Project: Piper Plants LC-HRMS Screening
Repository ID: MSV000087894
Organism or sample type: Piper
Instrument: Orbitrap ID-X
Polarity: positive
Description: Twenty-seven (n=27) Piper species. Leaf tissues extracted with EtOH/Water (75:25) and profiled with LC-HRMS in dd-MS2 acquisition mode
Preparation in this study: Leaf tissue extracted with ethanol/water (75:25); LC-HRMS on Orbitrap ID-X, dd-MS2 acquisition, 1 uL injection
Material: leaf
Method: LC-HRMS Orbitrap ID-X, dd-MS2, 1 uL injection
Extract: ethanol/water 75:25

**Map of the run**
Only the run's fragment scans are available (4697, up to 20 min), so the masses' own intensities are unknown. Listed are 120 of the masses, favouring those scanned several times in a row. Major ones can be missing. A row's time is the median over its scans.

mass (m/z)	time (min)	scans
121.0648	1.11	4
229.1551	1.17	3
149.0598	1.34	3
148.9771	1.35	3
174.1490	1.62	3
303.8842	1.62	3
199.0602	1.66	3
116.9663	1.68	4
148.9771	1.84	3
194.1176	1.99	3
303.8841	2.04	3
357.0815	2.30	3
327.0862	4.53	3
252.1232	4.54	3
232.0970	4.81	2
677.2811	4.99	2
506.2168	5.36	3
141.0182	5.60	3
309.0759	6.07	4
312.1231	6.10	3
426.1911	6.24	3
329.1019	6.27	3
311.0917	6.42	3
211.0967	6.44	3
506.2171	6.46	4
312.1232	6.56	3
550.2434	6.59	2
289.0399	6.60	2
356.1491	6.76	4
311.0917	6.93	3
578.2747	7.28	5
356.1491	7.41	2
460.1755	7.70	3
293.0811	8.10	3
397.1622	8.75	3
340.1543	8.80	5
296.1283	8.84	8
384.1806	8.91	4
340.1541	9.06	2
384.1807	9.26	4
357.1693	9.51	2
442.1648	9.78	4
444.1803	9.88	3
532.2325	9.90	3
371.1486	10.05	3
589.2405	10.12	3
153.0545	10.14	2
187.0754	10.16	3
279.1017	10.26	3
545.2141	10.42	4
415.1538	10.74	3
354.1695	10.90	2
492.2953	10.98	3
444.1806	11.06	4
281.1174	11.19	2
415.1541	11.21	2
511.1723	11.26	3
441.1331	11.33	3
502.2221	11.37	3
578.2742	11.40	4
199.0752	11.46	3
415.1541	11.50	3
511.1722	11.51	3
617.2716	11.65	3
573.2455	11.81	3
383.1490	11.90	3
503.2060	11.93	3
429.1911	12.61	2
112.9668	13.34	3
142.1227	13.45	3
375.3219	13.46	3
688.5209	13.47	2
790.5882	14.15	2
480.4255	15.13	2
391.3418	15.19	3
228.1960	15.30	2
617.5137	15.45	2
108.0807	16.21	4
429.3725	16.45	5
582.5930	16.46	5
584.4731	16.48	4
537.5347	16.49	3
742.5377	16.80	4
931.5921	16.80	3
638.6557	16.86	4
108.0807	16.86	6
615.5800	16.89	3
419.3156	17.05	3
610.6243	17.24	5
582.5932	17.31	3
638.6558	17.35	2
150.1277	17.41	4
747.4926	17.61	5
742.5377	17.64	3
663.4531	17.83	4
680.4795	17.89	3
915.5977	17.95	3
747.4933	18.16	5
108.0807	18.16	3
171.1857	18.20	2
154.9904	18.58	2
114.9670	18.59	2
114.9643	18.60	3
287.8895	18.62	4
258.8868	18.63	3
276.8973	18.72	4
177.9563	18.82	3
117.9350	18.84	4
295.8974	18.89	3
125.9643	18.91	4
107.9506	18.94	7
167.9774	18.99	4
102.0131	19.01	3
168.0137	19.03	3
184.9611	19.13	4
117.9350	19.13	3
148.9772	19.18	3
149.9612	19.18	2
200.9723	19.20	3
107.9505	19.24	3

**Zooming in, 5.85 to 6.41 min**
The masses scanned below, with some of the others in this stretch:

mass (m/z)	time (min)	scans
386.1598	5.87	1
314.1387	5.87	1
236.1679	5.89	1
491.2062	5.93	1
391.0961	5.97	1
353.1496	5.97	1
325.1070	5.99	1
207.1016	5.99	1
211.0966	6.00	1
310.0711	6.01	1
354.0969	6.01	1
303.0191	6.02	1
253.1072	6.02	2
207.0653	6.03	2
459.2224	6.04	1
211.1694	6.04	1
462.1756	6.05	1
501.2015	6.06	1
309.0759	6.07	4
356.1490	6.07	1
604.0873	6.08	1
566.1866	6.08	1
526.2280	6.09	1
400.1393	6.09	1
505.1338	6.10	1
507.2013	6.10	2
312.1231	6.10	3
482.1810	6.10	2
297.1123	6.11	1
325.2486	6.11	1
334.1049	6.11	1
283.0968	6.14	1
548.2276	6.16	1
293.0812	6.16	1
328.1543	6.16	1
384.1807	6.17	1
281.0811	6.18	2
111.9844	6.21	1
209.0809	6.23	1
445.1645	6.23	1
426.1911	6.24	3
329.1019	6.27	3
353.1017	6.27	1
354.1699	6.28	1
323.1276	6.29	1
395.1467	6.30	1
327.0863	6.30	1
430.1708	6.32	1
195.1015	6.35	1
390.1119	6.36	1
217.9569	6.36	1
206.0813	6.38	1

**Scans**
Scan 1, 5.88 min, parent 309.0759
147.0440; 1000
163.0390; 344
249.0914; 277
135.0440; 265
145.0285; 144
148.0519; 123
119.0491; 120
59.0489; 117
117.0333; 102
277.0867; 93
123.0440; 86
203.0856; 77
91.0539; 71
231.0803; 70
Composition C18H13O5+; not identified further. Confidence 1.00.
Assigned peaks: 91.0539 C7H7+; 117.0333 C8H5O+; 119.0491 C8H7O+; 123.0440 C7H7O2+; 135.0440 C8H7O2+; 145.0285 C9H5O2+; 147.0440 C9H7O2+; 148.0519 C9H8O2+•; 163.0390 C9H7O3+; 203.0856 C16H11+; 231.0803 C17H11O+ loss of CH2O4

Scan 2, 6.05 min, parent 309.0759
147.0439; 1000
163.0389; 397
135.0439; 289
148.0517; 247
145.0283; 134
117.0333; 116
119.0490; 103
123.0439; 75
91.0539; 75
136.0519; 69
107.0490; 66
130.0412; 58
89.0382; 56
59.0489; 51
Composition C18H13O5+; not identified further. Confidence 1.00.
Assigned peaks: 89.0382 C7H5+; 91.0539 C7H7+; 107.0490 C7H7O+; 117.0333 C8H5O+; 119.0490 C8H7O+; 123.0439 C7H7O2+; 135.0439 C8H7O2+; 145.0283 C9H5O2+; 147.0439 C9H7O2+; 148.0517 C9H8O2+•; 163.0389 C9H7O3+

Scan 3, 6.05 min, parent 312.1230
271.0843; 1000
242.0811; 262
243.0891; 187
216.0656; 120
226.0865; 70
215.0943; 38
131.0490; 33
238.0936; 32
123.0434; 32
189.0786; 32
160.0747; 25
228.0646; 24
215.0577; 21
Composition C18H18NO4+; not identified further. Confidence 1.00.
Assigned peaks: 216.0656 C12H10NO3+ loss of C6H8O; 226.0865 C14H12NO2+ loss of C4H6O2; 242.0811 C14H12NO3+ loss of C4H6O; 243.0891 C14H13NO3+•; 271.0843 C15H13NO4+•

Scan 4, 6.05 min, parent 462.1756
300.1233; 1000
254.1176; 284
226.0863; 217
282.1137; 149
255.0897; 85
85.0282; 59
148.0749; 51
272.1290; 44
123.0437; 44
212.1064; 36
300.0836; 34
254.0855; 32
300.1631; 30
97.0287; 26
Best ion formula, uncertain: C23H28NO9+. Confidence 0.88.
Assigned peaks: 85.0282 C4H5O2+; 123.0437 C7H7O2+; 148.0749 C9H10NO+; 226.0863 C14H12NO2+; 254.1176 C16H16NO2+; 300.1233 C17H18NO4+

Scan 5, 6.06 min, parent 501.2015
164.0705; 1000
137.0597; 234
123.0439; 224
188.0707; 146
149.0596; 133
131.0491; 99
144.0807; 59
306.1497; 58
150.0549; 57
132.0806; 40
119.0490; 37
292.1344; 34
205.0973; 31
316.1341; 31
Fragments with one fitting formula: 144.0807 C10H10N+, 137.0597 C8H9O2+, 123.0439 C7H7O2+.

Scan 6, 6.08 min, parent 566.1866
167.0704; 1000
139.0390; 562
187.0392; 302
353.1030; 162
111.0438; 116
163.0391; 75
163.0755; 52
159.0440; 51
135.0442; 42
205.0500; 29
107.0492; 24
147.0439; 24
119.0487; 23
Composition C26H32NO13+; not identified further. Confidence 0.95.
Assigned peaks: 111.0438 C6H7O2+; 135.0442 C8H7O2+; 139.0390 C7H7O3+; 159.0440 C10H7O2+; 163.0391 C9H7O3+; 163.0755 C10H11O2+; 167.0704 C9H11O3+; 187.0392 C11H7O3+; 353.1030 C23H15NO3+•

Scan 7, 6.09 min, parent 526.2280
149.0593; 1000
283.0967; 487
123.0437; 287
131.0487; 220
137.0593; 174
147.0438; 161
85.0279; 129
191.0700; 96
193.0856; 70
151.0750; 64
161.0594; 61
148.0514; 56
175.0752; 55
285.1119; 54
Ion C25H36NO11+, likely [M+NH4]+ of C25H32O11; structure open. Confidence 0.99.
Assigned peaks: 85.0279 C4H5O2+; 123.0437 C7H7O2+; 131.0487 C9H7O+; 137.0593 C8H9O2+; 147.0438 C9H7O2+; 149.0593 C9H9O2+; 151.0750 C9H11O2+; 161.0594 C10H9O2+; 175.0752 C11H11O2+; 191.0700 C11H11O3+; 193.0856 C11H13O3+; 283.0967 C17H15O4+; 285.1119 C17H17O4+

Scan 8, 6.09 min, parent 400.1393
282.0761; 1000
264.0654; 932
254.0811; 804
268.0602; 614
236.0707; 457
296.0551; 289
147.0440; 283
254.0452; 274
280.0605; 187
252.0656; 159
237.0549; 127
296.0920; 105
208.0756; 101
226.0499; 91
Ion C21H22NO7+, likely [M+H]+ of C21H21NO7; structure open. Confidence 0.80.
Assigned peaks: 147.0440 C9H7O2+; 208.0756 C14H10NO+; 226.0499 C13H8NO3+; 236.0707 C15H10NO2+; 237.0549 C15H9O3+; 252.0656 C15H10NO3+; 254.0452 C14H8NO4+; 254.0811 C15H12NO3+; 264.0654 C16H10NO3+; 268.0602 C15H10NO4+; 280.0605 C16H10NO4+; 282.0761 C16H12NO4+; 296.0551 C16H10NO5+; 296.0920 C17H14NO4+

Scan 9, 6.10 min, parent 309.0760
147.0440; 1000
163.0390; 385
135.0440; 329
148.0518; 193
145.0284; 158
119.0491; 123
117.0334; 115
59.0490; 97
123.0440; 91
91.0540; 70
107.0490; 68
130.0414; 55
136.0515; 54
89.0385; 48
Composition C18H13O5+; not identified further. Confidence 1.00.
Assigned peaks: 89.0385 C7H5+; 91.0540 C7H7+; 107.0490 C7H7O+; 117.0334 C8H5O+; 119.0491 C8H7O+; 123.0440 C7H7O2+; 135.0440 C8H7O2+; 145.0284 C9H5O2+; 147.0440 C9H7O2+; 148.0518 C9H8O2+•; 163.0390 C9H7O3+

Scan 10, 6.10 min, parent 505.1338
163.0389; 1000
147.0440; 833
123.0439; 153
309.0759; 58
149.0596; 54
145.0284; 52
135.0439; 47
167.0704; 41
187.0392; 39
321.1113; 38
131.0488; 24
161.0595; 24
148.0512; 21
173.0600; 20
Ion C24H25O12+, likely [M+H]+ of C24H24O12; structure open. Confidence 0.89.
Assigned peaks: 123.0439 C7H7O2+; 135.0439 C8H7O2+; 145.0284 C9H5O2+; 147.0440 C9H7O2+; 149.0596 C9H9O2+; 163.0389 C9H7O3+; 167.0704 C9H11O3+; 309.0759 C18H13O5+

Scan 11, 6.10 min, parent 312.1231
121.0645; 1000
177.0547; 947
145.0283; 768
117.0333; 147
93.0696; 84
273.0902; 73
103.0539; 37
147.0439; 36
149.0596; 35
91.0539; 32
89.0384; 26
Composition C18H18NO4+; not identified further. Confidence 1.00.
Assigned peaks: 93.0696 C7H9+; 117.0333 C8H5O+; 121.0645 C8H9O+; 145.0283 C9H5O2+; 177.0547 C10H9O3+

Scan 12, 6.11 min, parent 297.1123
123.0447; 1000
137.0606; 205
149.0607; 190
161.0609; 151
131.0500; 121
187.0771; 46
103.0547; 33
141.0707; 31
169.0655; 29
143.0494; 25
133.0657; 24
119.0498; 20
Best ion formula, uncertain: C18H17O4+. This ion alone may not settle the call. Confidence 0.77.
Assigned peaks: 123.0447 C7H7O2+

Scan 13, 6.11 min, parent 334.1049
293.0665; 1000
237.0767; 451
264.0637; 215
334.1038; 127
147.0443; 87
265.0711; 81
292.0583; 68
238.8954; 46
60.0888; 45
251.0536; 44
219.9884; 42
Composition C18H17NNaO4+; not identified further. This ion alone may not settle the call.

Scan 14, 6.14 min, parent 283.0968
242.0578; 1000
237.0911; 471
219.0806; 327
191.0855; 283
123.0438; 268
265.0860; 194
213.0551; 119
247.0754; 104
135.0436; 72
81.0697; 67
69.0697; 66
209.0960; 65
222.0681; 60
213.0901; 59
Ion C17H15O4+, likely [M+H]+ of C17H14O4; structure open. Confidence 0.94.
Assigned peaks: 69.0697 C5H9+; 81.0697 C6H9+; 123.0438 C7H7O2+; 135.0436 C8H7O2+; 191.0855 C15H11+ loss of C2H4O4; 209.0960 C15H13O+ loss of C2H2O3; 213.0551 C13H9O3+ loss of C4H6O; 213.0901 C14H13O2+ loss of C3H2O2; 219.0806 C16H11O+ loss of CH2O2 + H2O; 237.0911 C16H13O2+ loss of CH2O2; 242.0578 C14H10O4+•; 247.0754 C17H11O2+ loss of 2 H2O; 265.0860 C17H13O3+ loss of H2O
Chance of each structure for C17H14O4 [M+H]+: 1,8,10-trihydroxy-10-prop-2-enylanthracen-9-one, C=CCC1(O)c2cccc(O)c2C(=O)c2c(O)cccc21, p=25%; 1,5,10-trihydroxy-10-prop-2-enylanthracen-9-one, C=CCC1(O)c2cccc(O)c2C(=O)c2cccc(O)c21, p=10%; 1,4,10-trihydroxy-10-prop-2-enylanthracen-9-one, C=CCC1(O)c2ccccc2C(=O)c2c(O)ccc(O)c21, p=7%; something else, p=58%

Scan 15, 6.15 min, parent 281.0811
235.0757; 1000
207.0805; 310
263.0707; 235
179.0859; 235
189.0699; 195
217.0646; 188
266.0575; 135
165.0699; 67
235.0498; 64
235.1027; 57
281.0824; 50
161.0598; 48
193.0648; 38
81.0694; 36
Ion C17H13O4+, likely [M+H]+ of C17H12O4; structure open. Confidence 0.96.
Assigned peaks: 161.0598 C10H9O2+; 165.0699 C13H9+; 179.0859 C14H11+; 189.0699 C15H9+ loss of C2H4O4; 207.0805 C15H11O+ loss of C2H2O3; 217.0646 C16H9O+ loss of CH2O2 + H2O; 235.0757 C16H11O2+ loss of CH2O2; 263.0707 C17H11O3+ loss of H2O; 266.0575 C16H10O4+•; 281.0824 precursor

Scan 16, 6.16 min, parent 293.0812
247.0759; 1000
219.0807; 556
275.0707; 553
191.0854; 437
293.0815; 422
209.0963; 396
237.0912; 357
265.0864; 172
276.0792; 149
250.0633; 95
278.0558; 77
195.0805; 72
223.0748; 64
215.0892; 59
Ion C18H13O4+, likely [M+H]+ of C18H12O4; structure open. Confidence 0.92.
Assigned peaks: 191.0854 C15H11+; 195.0805 C14H11O+ loss of C4H2O3; 209.0963 C15H13O+ loss of C3O3; 219.0807 C16H11O+ loss of C2H2O3; 223.0748 C15H11O2+ loss of C3H2O2; 237.0912 C16H13O2+ loss of C2O2; 247.0759 C17H11O2+ loss of CH2O2; 293.0815 precursor

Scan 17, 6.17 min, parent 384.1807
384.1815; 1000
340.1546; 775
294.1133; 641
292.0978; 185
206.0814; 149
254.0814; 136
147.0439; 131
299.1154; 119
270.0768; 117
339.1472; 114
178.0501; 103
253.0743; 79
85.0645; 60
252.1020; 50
Best ion formula, uncertain: C22H26NO5+. Confidence 0.75.
Assigned peaks: 85.0645 C5H9O+; 147.0439 C9H7O2+; 178.0501 C9H8NO3+; 206.0814 C11H12NO3+; 252.1020 C16H14NO2+; 254.0814 C15H12NO3+; 299.1154 C17H17NO4+•; 340.1546 C20H22NO4+ loss of C2H4O; 384.1815 precursor

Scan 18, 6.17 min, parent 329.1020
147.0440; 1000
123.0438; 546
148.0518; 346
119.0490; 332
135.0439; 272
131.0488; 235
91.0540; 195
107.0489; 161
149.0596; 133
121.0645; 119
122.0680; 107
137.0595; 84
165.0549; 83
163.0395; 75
Composition C18H17O6+; not identified further. Confidence 1.00.
Assigned peaks: 91.0540 C7H7+; 107.0489 C7H7O+; 119.0490 C8H7O+; 121.0645 C8H9O+; 123.0438 C7H7O2+; 131.0488 C9H7O+; 135.0439 C8H7O2+; 137.0595 C8H9O2+; 147.0440 C9H7O2+; 148.0518 C9H8O2+•; 149.0596 C9H9O2+; 163.0395 C9H7O3+; 165.0549 C9H9O3+

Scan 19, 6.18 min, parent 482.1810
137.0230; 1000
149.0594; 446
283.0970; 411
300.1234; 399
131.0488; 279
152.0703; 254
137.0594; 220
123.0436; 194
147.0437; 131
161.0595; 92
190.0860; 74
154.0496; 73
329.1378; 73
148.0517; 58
Fragments with one fitting formula: 154.0496 C7H8NO3+, 152.0703 C8H10NO2+, 137.0594 C8H9O2+, 123.0436 C7H7O2+.

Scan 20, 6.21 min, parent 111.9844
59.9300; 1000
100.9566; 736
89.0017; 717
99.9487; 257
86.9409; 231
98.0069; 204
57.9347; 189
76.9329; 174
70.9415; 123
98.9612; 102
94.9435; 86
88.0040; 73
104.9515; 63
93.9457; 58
Likely inorganic or metal-containing ion. Confidence 0.80.

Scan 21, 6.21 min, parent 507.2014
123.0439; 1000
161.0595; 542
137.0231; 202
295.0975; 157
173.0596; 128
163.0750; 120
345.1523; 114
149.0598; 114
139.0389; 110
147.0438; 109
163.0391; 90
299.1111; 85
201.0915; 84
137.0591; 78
Best ion formula, uncertain: C29H31O8+. Confidence 0.65.
Assigned peaks: 123.0439 C7H7O2+; 137.0231 C7H5O3+; 137.0591 C8H9O2+; 139.0389 C7H7O3+; 147.0438 C9H7O2+; 149.0598 C9H9O2+; 161.0595 C10H9O2+; 163.0391 C9H7O3+; 163.0750 C10H11O2+; 173.0596 C11H9O2+; 201.0915 C13H13O2+; 299.1111 C14H19O7+

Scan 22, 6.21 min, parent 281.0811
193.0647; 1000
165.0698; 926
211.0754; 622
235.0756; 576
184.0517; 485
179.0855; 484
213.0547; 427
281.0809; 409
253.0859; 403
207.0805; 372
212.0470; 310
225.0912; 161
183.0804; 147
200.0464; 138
Composition C17H13O4+; not identified further. Confidence 1.00.
Assigned peaks: 165.0698 C13H9+; 179.0855 C14H11+; 183.0804 C13H11O+ loss of C4H2O3; 184.0517 C12H8O2+•; 193.0647 C14H9O+ loss of C3H4O3; 200.0464 C12H8O3+•; 207.0805 C15H11O+ loss of C2H2O3; 211.0754 C14H11O2+ loss of C3H2O2; 212.0470 C13H8O3+•; 213.0547 C13H9O3+ loss of C4H4O; 225.0912 C15H13O2+ loss of C2O2; 235.0756 C16H11O2+ loss of CH2O2; 253.0859 C16H13O3+ loss of CO; 281.0809 precursor

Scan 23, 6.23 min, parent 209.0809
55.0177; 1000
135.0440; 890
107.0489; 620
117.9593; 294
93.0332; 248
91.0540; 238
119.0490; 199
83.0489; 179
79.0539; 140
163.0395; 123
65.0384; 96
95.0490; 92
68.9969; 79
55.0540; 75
Ion C11H13O4+, likely [M+H]+ of C11H12O4; structure open. Confidence 0.82.
Assigned peaks: 55.0177 C3H3O+; 55.0540 C4H7+; 65.0384 C5H5+; 68.9969 C3HO2+; 79.0539 C6H7+; 83.0489 C5H7O+; 91.0540 C7H7+; 93.0332 C6H5O+; 95.0490 C6H7O+; 107.0489 C7H7O+; 119.0490 C8H7O+ loss of C3H6O3; 135.0440 C8H7O2+ loss of C3H6O2; 163.0395 C9H7O3+ loss of C2H6O

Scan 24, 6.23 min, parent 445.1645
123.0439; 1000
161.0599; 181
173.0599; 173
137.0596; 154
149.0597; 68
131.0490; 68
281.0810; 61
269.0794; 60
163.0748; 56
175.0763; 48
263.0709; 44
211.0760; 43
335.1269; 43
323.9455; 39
Ion C27H25O6+, likely [M+H]+ of C27H24O6; structure open. Confidence 0.83.
Assigned peaks: 123.0439 C7H7O2+; 131.0490 C9H7O+; 137.0596 C8H9O2+; 149.0597 C9H9O2+; 161.0599 C10H9O2+; 163.0748 C10H11O2+; 173.0599 C11H9O2+; 269.0794 C16H13O4+; 281.0810 C17H13O4+; 335.1269 C21H19O4+

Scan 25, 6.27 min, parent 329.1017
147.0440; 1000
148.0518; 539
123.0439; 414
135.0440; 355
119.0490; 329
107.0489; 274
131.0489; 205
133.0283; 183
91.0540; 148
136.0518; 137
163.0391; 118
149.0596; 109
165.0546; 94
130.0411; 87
Composition C18H17O6+; not identified further. Confidence 1.00.
Assigned peaks: 91.0540 C7H7+; 107.0489 C7H7O+; 119.0490 C8H7O+; 123.0439 C7H7O2+; 131.0489 C9H7O+; 133.0283 C8H5O2+; 135.0440 C8H7O2+; 136.0518 C8H8O2+•; 147.0440 C9H7O2+; 148.0518 C9H8O2+•; 149.0596 C9H9O2+; 163.0391 C9H7O3+; 165.0546 C9H9O3+

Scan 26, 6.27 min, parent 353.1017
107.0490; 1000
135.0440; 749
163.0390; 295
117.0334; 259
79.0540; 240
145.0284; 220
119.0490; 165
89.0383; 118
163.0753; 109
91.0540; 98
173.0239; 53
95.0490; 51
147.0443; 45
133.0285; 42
Composition C20H17O6+; not identified further. Confidence 0.91.
Assigned peaks: 79.0540 C6H7+; 89.0383 C7H5+; 91.0540 C7H7+; 95.0490 C6H7O+; 107.0490 C7H7O+; 117.0334 C8H5O+; 119.0490 C8H7O+; 133.0285 C8H5O2+; 135.0440 C8H7O2+; 145.0284 C9H5O2+; 147.0443 C9H7O2+; 163.0390 C9H7O3+; 163.0753 C10H11O2+

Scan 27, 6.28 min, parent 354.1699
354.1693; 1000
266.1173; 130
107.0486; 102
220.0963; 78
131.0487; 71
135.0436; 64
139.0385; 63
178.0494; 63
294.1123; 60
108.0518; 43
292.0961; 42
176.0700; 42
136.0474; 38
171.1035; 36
Best ion formula, uncertain: C21H24NO4+. Confidence 0.90.
Assigned peaks: 107.0486 C7H7O+; 131.0487 C9H7O+; 135.0436 C8H7O2+; 139.0385 C7H7O3+; 171.1035 C12H13N+•; 176.0700 C10H10NO2+; 178.0494 C9H8NO3+; 220.0963 C12H14NO3+; 266.1173 C17H16NO2+ loss of C4H8O2; 292.0961 C18H14NO3+; 294.1123 C18H16NO3+ loss of C3H8O; 354.1693 precursor

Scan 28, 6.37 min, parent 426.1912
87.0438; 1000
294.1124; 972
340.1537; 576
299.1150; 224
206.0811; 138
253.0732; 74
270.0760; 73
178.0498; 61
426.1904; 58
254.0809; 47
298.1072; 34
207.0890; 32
Best ion formula, uncertain: C24H28NO6+. Confidence 0.54.
Assigned peaks: 87.0438 C4H7O2+; 178.0498 C9H8NO3+; 206.0811 C11H12NO3+; 254.0809 C15H12NO3+; 270.0760 C15H12NO4+; 294.1124 C18H16NO3+; 299.1150 C17H17NO4+•; 340.1537 C20H22NO4+ loss of C4H6O2; 426.1904 precursor

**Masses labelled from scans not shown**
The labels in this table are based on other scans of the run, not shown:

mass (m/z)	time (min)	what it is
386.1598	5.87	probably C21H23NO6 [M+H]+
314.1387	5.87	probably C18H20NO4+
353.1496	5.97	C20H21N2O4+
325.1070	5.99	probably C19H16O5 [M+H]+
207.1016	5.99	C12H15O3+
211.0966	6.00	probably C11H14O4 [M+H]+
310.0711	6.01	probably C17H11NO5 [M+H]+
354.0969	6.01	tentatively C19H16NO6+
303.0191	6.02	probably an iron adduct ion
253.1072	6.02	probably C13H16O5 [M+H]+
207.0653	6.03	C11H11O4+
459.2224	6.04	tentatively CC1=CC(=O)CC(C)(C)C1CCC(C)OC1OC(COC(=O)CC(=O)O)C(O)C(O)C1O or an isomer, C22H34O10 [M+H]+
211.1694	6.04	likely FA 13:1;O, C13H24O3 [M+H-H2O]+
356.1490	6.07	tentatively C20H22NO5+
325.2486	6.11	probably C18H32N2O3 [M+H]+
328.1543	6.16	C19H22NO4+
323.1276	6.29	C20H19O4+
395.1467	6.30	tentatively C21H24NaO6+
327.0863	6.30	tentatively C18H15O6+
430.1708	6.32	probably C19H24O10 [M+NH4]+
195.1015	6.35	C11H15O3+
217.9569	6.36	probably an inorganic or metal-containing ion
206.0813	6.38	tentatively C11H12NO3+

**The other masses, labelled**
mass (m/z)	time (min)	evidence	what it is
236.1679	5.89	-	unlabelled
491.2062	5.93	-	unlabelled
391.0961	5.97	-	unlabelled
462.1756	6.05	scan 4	tentatively C23H28NO9+
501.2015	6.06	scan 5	unlabelled
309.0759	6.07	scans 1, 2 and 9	C18H13O5+
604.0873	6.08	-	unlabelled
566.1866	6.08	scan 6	C26H32NO13+
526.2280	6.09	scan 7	probably C25H32O11 [M+NH4]+
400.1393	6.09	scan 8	probably C21H21NO7 [M+H]+
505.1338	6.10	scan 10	probably C24H24O12 [M+H]+
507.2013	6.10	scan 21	tentatively C29H31O8+
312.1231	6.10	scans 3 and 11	C18H18NO4+
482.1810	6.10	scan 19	unlabelled
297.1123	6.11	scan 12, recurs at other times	tentatively C18H17O4+ (perhaps background, or a peak's tail)
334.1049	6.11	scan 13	probably C18H17NNaO4+
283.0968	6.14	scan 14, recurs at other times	probably C17H14O4 [M+H]+ (perhaps background, or a peak's tail)
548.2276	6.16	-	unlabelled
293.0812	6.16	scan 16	probably C18H12O4 [M+H]+
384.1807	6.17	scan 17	tentatively C22H26NO5+
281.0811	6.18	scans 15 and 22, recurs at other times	probably C17H12O4 [M+H]+ (perhaps background, or a peak's tail)
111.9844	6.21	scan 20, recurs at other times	probably an inorganic or metal-containing ion (perhaps background, or a peak's tail)
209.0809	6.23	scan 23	probably C11H12O4 [M+H]+
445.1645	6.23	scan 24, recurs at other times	probably C27H24O6 [M+H]+ (perhaps background, or a peak's tail)
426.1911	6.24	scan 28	tentatively C24H28NO6+
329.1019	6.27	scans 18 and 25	C18H17O6+
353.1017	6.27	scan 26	C20H17O6+
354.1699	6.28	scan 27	tentatively C21H24NO4+
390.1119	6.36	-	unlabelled